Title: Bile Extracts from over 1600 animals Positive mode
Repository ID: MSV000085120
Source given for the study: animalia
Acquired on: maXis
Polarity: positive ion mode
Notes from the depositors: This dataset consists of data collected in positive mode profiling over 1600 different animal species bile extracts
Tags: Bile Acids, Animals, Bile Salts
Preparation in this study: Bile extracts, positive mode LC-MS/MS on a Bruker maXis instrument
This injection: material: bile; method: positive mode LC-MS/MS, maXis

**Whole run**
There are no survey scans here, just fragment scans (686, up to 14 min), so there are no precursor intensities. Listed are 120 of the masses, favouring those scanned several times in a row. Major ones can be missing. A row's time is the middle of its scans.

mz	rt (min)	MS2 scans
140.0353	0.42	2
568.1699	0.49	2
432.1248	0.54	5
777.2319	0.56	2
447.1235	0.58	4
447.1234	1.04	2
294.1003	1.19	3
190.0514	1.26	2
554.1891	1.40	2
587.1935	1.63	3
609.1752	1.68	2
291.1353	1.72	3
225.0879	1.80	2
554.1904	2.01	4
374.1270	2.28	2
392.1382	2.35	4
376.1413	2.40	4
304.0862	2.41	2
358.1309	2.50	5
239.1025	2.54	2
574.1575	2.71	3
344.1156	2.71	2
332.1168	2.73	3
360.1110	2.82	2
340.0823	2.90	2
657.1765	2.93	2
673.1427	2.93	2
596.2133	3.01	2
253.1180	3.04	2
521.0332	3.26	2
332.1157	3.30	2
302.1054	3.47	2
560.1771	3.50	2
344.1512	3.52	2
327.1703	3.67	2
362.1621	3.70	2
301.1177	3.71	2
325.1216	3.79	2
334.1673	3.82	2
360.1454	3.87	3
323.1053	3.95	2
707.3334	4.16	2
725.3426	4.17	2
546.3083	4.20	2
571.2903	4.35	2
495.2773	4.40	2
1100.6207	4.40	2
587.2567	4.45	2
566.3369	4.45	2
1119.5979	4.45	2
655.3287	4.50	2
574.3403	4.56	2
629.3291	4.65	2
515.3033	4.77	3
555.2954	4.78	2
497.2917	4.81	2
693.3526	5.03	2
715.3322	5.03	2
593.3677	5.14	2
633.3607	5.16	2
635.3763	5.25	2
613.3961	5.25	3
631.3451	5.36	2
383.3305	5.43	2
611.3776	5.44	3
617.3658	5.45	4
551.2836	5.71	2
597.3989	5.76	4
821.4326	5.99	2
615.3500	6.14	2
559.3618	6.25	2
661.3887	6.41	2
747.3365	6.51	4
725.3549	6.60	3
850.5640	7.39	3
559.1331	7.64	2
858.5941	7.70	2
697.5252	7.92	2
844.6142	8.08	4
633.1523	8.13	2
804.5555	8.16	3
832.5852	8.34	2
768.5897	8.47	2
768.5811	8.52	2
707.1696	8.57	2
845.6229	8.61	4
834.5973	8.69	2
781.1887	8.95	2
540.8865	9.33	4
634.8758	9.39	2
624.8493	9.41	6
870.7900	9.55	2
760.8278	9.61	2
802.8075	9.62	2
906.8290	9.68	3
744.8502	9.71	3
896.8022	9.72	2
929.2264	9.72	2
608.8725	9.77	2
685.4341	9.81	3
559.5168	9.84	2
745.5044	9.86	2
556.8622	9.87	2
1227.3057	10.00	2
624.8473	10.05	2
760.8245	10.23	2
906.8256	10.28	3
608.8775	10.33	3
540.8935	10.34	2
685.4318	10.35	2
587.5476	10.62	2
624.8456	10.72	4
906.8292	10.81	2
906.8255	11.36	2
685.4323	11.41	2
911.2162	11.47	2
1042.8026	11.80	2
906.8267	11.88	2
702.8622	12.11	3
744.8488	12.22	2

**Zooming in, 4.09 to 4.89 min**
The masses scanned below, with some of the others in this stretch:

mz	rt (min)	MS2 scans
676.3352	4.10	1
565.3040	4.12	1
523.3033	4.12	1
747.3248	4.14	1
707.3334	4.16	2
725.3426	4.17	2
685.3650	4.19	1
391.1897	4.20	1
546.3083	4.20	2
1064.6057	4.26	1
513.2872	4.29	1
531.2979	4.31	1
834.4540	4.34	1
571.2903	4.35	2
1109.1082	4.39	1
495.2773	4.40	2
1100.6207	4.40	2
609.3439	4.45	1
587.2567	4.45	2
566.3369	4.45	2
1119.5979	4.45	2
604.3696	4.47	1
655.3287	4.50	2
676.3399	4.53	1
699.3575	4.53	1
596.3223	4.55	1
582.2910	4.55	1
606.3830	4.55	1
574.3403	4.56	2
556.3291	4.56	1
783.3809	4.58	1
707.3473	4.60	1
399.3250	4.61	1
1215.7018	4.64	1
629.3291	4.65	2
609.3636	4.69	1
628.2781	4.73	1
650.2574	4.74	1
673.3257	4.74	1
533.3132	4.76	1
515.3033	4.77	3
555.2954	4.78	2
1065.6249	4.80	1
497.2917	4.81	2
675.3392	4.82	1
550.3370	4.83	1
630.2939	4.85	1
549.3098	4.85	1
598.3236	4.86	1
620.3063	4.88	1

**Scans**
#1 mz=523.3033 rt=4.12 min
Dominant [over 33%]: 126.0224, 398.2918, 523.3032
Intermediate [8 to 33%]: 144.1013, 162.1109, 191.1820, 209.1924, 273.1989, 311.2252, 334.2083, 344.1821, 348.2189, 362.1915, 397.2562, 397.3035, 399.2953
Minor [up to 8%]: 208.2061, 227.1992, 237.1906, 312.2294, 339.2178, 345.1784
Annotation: Ion formula C30H44NaO6+; adduct and structure open. This ion alone may not settle the call. Some main peaks are unassigned, so the spectrum may be mixed.

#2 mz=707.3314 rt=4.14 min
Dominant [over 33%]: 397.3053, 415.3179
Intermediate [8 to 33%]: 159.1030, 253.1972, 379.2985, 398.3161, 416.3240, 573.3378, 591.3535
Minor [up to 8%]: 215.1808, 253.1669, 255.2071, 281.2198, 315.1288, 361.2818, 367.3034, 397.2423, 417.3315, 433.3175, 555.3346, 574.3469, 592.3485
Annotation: Ion formula probably C33H55O14S+. This ion alone may not settle the call.
Assigned peaks:
- 591.3535 = C30H55O9S+
- 433.3175 = C23H45O7+
- 417.3315 = C27H45O3+
- 415.3179 = C27H43O3+
- 379.2985 = C27H39O+
- 367.3034 = C23H43OS+
- 315.1288 = C11H23O10+
- 253.1972 = C16H29S+

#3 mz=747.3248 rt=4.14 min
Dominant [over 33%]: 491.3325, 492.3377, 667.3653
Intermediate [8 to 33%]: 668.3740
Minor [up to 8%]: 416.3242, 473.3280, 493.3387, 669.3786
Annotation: Ion formula probably C33H56NaO15S+. This ion alone may not settle the call.
Assigned peaks:
- 667.3653 = C33H56NaO12+

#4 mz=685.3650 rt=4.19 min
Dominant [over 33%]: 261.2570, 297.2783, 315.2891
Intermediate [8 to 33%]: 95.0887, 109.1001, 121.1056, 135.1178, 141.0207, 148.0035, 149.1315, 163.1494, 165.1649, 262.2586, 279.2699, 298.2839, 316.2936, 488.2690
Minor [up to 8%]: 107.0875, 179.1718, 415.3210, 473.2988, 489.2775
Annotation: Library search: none. Formula: undetermined. Small ions: 165.1649 C12H21+, 163.1494 C12H19+, 135.1178 C10H15+.

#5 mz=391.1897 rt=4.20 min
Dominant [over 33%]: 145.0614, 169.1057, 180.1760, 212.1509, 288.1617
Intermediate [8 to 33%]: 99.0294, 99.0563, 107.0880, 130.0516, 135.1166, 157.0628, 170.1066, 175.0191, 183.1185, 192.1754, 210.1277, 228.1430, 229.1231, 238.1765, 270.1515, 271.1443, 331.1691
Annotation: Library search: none. Formula: undetermined. Precursor loses C2H4O2 to 331.1691. Small ions: 135.1166 C10H15+, 99.0563 C4H7N2O+.

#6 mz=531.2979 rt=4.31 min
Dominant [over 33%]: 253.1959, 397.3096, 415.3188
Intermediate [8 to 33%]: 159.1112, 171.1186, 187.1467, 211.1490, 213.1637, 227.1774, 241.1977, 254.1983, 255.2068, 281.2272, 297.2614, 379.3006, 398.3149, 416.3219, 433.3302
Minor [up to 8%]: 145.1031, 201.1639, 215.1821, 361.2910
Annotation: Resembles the [M+H-H2O]+ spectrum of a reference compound (CC(CCCC(C)(O)COS(=O)(=O)O)C1CCC2C3C(O)CC4CC(O)CCC4(C)C3CC(O)C12C, m/z 515.3037); the precursor differs by +O. That gives C27H47O8S+. Probably an extra oxygen (hydroxylated or oxidized form); the site is not known. The scaffold is a hypothesis.
Assigned peaks:
- 433.3302 = C27H45O4+
- 397.3096 = C24H45O2S+
- 379.3006 = C24H43OS+
- 241.1977 = C15H29S+
- 227.1774 = C17H23+
- 215.1821 = C13H27S+
- 213.1637 = C16H21+
- 201.1639 = C15H21+
- 187.1467 = C14H19+
- 171.1186 = C10H19S+
- 145.1031 = C8H17S+

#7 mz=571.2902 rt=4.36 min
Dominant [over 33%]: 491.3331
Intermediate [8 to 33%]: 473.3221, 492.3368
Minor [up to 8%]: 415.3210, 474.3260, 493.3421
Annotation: Likely formula C27H48O9S ([M+Na]+, ion C27H48NaO9S+).
Assigned peaks:
- 491.3331 = C27H48NaO6+
- 473.3221 = C27H46NaO5+

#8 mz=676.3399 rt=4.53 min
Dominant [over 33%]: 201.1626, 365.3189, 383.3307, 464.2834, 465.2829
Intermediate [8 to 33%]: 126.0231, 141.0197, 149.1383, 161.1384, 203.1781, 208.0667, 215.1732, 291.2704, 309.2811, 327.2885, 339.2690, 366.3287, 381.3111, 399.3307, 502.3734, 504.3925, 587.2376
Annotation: Ion formula probably C32H54NO12S+. This scan alone may not settle the call.
Assigned peaks:
- 399.3307 = C24H47O2S+
- 381.3111 = C27H41O+
- 365.3189 = C27H41+
- 327.2885 = C20H39O3+
- 309.2811 = C20H37O2+
- 291.2704 = C20H35O+
- 203.1781 = C15H23+
- 201.1626 = C15H21+
- 126.0231 = C2H8NO3S+

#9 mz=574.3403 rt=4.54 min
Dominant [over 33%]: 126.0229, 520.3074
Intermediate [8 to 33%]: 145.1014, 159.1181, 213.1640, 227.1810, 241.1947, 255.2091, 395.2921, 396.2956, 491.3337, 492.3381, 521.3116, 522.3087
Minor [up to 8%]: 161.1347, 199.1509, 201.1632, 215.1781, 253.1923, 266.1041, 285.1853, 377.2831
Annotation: Likely formula C29H51NO8S ([M+H]+, ion C29H52NO8S+).
Assigned peaks:
- 522.3087 = C25H48NO8S+
- 520.3074 = C29H46NO5S+
- 492.3381 = C25H50NO6S+
- 491.3337 = C29H47O6+
- 395.2921 = C27H39O2+
- 255.2091 = C19H27+
- 253.1923 = C19H25+
- 241.1947 = C18H25+
- 215.1781 = C16H23+
- 213.1640 = C16H21+
- 201.1632 = C15H21+
- 199.1509 = C12H23S+
- 161.1347 = C9H21S+
- 159.1181 = C12H15+
- 145.1014 = C11H13+
- 126.0229 = C2H8NO3S+

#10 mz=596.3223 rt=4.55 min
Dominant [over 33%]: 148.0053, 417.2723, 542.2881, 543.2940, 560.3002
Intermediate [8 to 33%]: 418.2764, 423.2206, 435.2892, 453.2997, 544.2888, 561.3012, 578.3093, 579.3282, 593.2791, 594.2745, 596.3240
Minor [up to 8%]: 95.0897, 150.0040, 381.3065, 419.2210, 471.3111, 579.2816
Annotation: Appears at about the same time as scan 9, and the two masses fit one molecule, C29H51NO8S, as [M+H]+ there and [M+Na]+ here. So this ion is probably C29H51NNaO8S+.
Assigned peaks:
- 596.3240 = precursor
- 578.3093 = C29H49NNaO7S+
- 419.2210 = C22H36NaO4S+
- 150.0040 = C3H4NO6+
- 148.0053 = C4H6NO3S+

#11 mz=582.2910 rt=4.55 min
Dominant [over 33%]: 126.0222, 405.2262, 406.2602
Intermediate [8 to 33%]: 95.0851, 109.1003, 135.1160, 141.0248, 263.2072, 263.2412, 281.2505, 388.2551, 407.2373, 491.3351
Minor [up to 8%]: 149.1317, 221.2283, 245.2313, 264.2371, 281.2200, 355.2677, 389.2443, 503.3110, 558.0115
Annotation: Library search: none. Formula: undetermined. Precursor loses C6H8O6 to 406.2602.

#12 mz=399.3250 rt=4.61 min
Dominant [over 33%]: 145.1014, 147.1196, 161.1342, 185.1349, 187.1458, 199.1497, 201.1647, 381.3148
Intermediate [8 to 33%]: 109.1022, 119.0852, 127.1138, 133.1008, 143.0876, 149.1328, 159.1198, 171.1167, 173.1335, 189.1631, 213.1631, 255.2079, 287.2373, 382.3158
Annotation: Ion formula C27H43O2+; adduct and structure open.
Assigned peaks:
- 381.3148 = C27H41O+
- 287.2373 = C20H31O+
- 255.2079 = C19H27+
- 213.1631 = C16H21+
- 201.1647 = C15H21+
- 199.1497 = C15H19+
- 189.1631 = C14H21+
- 173.1335 = C13H17+
- 171.1167 = C13H15+
- 149.1328 = C11H17+
- 145.1014 = C11H13+
- 133.1008 = C10H13+
- 119.0852 = C9H11+
- 109.1022 = C8H13+

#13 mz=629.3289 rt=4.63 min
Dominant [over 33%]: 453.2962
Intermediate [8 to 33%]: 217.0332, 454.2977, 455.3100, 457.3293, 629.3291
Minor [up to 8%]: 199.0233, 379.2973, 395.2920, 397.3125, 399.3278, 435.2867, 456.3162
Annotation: Ion formula probably C33H50NaO10+.
Assigned peaks:
- 629.3291 = precursor
- 455.3100 = C27H44NaO4+
- 453.2962 = C27H42NaO4+
- 399.3278 = C27H43O2+
- 397.3125 = C27H41O2+
- 199.0233 = C8H7O6+

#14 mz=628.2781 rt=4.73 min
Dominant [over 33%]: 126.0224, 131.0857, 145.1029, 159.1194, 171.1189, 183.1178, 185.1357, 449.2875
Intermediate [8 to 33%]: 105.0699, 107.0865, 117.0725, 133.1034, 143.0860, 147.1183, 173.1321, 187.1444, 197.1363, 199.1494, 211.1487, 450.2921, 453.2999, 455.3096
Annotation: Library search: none. Formula: undetermined. Small ions: 143.0860 C11H11+, 131.0857 C10H11+, 107.0865 C8H11+, 105.0699 C8H9+.

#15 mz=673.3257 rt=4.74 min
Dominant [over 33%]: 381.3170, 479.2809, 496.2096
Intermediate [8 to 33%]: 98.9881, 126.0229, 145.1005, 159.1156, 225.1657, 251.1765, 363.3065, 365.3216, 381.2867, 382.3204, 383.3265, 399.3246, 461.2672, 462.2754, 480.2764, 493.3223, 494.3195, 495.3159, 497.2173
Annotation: Ion formula probably C33H55KNaO10+. This ion alone may not settle the call.
Assigned peaks:
- 497.2173 = C23H38KO9+
- 495.3159 = C28H49KNaO3+
- 479.2809 = C21H44NaO10+
- 399.3246 = C25H44NaO2+
- 383.3265 = C25H44NaO+
- 365.3216 = C27H41+
- 145.1005 = C11H13+

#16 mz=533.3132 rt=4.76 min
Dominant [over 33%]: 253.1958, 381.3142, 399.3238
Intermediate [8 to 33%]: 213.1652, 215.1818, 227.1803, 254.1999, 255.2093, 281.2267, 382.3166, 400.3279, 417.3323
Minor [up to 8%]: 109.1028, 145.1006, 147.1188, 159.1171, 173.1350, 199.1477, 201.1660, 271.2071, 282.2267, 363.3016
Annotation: [M+H]+ of C27H48O8S; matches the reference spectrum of CC(CCCC(C)(O)COS(=O)(=O)O)C1CCC2C3C(O)CC4CC(O)CCC4(C)C3CC(O)C12C.
Assigned peaks:
- 381.3142 = C24H45OS+
- 255.2093 = C19H27+
- 215.1818 = C13H27S+
- 201.1660 = C12H25S+
- 199.1477 = C15H19+
- 173.1350 = C10H21S+
- 159.1171 = C12H15+
- 147.1188 = C8H19S+
- 145.1006 = C11H13+

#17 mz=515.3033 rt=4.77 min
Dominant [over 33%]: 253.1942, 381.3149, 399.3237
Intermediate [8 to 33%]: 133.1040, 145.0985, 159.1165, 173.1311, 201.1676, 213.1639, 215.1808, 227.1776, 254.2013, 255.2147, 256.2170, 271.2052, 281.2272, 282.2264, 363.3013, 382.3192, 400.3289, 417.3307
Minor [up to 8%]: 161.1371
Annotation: Comes out with scan 16, and together they fit one molecule, C27H48O8S, as [M+H]+ there and [M+H-H2O]+ here. The ion is then C27H47O7S+.
Assigned peaks:
- 381.3149 = C24H45OS+
- 271.2052 = C19H27O+
- 255.2147 = C16H31S+
- 253.1942 = C19H25+
- 227.1776 = C17H23+
- 213.1639 = C16H21+
- 201.1676 = C12H25S+
- 173.1311 = C13H17+
- 161.1371 = C9H21S+
- 159.1165 = C12H15+
- 133.1040 = C7H17S+

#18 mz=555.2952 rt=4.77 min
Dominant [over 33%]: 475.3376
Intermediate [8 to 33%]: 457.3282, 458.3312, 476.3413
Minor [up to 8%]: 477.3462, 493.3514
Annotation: Elutes with scan 16, and together they fit one molecule, C27H48O8S, as [M+H]+ there and [M+Na]+ here. The ion is then C27H48NaO8S+.
Assigned peaks:
- 475.3376 = C27H48NaO5+
- 457.3282 = C27H46NaO4+

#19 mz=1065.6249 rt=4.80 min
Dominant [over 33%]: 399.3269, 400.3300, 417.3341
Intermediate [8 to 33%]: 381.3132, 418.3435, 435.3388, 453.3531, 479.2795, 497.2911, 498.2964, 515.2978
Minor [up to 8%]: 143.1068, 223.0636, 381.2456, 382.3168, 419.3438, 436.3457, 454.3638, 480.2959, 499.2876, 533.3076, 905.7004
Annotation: Appears at about the same time as scan 16, and together they fit one molecule, C27H48O8S, as [M+H]+ there and [2M+H]+ here. So this ion is probably C54H97O16S2+.
Possible structures for C27H48O8S [2M+H]+ (probability):
- 24% 5b-Cyprinol sulfate, CC(CCCC(CO)COS(=O)(=O)O)C1CCC2C3C(O)CC4CC(O)CCC4(C)C3CC(O)C12C
- 7% CC(CCCC(CO)COS(=O)(=O)O)C1CCC2C3C(O)CC4CC(O)CCC4(C)C3C(O)CC12C
- 3% CC(CCCC(C)(O)COS(=O)(=O)O)C1CCC2C3C(O)CC4CC(O)CCC4(C)C3CC(O)C12C
- 66% none of these
Assigned peaks:
- 417.3341 = C27H45O3+
- 381.3132 = C27H41O+
- 223.0636 = C8H15O5S+
- 143.1068 = C8H15O2+

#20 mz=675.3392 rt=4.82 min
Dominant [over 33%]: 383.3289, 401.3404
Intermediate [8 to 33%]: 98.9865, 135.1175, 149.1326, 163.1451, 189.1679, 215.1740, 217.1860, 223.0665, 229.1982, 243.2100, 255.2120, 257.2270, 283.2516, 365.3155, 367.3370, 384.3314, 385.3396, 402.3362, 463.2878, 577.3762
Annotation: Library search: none. Formula: undetermined. Small ions: 149.1326 C11H17+, 135.1175 C10H15+.

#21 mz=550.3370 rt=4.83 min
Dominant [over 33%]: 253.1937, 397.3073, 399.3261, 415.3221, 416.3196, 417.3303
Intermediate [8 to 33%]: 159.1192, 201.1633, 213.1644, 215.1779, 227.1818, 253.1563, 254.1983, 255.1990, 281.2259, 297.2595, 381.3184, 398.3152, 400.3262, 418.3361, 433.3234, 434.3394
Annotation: Elutes with scan 16, and together they fit one molecule, C27H48O8S, as [M+H]+ there and [M+NH4]+ here. The ion is then C27H52NO8S+.
Assigned peaks:
- 416.3196 = C23H46NO3S+
- 415.3221 = C24H47O3S+
- 400.3262 = C23H46NO2S+
- 399.3261 = C24H47O2S+
- 381.3184 = C24H45OS+
- 281.2259 = C21H29+
- 253.1937 = C19H25+
- 253.1563 = C18H21O+
- 227.1818 = C14H27S+
- 215.1779 = C16H23+
- 213.1644 = C16H21+
- 201.1633 = C15H21+
- 159.1192 = C9H19S+

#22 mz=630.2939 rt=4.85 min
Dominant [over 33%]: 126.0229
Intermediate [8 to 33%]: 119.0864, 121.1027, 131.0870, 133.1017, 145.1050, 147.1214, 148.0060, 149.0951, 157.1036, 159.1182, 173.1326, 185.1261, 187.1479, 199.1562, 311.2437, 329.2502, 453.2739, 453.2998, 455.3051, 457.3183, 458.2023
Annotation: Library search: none. Formula: undetermined. Small ions: 173.1326 C13H17+, 133.1017 C10H13+.

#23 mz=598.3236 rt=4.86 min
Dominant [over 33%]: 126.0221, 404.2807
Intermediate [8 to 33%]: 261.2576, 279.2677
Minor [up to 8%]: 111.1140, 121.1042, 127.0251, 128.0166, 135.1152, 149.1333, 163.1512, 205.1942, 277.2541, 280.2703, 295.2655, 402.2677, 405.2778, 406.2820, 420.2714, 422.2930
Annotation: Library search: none. Tentative formulas, best first: C27H52NO11S+, score 0.19. Small ions: 149.1333 C11H17+.

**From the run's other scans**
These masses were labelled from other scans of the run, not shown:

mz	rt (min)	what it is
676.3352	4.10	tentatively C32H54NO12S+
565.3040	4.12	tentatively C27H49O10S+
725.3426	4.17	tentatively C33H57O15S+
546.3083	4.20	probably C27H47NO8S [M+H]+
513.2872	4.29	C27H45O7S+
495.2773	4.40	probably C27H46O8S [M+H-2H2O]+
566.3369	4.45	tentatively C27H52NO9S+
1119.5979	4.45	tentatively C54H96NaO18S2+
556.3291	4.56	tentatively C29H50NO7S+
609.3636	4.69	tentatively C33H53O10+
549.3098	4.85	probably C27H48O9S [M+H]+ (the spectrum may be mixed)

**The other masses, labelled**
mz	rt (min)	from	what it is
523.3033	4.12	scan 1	probably C30H44NaO6+ (the spectrum may be mixed)
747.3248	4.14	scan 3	tentatively C33H56NaO15S+
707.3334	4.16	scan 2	tentatively C33H55O14S+
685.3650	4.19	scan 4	not assigned
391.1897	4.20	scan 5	not assigned
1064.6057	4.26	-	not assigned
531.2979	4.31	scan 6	C27H47O8S+
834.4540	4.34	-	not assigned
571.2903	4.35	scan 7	probably C27H48O9S [M+Na]+
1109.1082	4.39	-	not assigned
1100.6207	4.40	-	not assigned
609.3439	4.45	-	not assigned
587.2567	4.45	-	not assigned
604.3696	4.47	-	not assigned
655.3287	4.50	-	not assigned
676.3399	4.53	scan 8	tentatively C32H54NO12S+
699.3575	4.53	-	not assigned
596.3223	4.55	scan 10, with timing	probably [M+Na]+ of the molecule that gives 574.3403 (C29H51NO8S)
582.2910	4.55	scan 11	not assigned
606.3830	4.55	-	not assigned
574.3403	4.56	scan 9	probably C29H51NO8S [M+H]+
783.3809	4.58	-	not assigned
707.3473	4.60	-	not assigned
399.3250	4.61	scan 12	C27H43O2+
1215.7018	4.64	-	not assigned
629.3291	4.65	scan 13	tentatively C33H50NaO10+
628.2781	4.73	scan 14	not assigned
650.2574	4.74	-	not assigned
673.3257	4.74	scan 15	tentatively C33H55KNaO10+
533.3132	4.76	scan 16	putatively CC(CCCC(C)(O)COS(=O)(=O)O)C1CCC2C3C(O)CC4CC(O)CCC4(C)C3CC(O)C12C, C27H48O8S [M+H]+
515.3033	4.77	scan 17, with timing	probably [M+H-H2O]+ of the molecule that gives 533.3132 (C27H48O8S)
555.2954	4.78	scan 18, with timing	probably [M+Na]+ of the molecule that gives 533.3132 (C27H48O8S)
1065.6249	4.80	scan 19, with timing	probably [2M+H]+ of the molecule that gives 533.3132 (C27H48O8S)
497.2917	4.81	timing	probably [M+H-2H2O]+ of the molecule that gives 533.3132 (C27H48O8S)
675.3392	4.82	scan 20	not assigned
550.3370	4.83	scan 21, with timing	probably [M+NH4]+ of the molecule that gives 533.3132 (C27H48O8S)
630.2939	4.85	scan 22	not assigned
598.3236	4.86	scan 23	not assigned
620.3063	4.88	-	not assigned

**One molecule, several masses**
- At 4.56 min, 2 masses probably come from one molecule, C29H51NO8S: 574.3403 [M+H]+ and 596.3223 [M+Na]+.
- At 4.76 min, 6 masses probably come from one molecule, putatively CC(CCCC(C)(O)COS(=O)(=O)O)C1CCC2C3C(O)CC4CC(O)CCC4(C)C3CC(O)C12C (C27H48O8S): 533.3132 [M+H]+, 555.2954 [M+Na]+, 550.3370 [M+NH4]+, 515.3033 [M+H-H2O]+, 497.2917 [M+H-2H2O]+ and 1065.6249 [2M+H]+.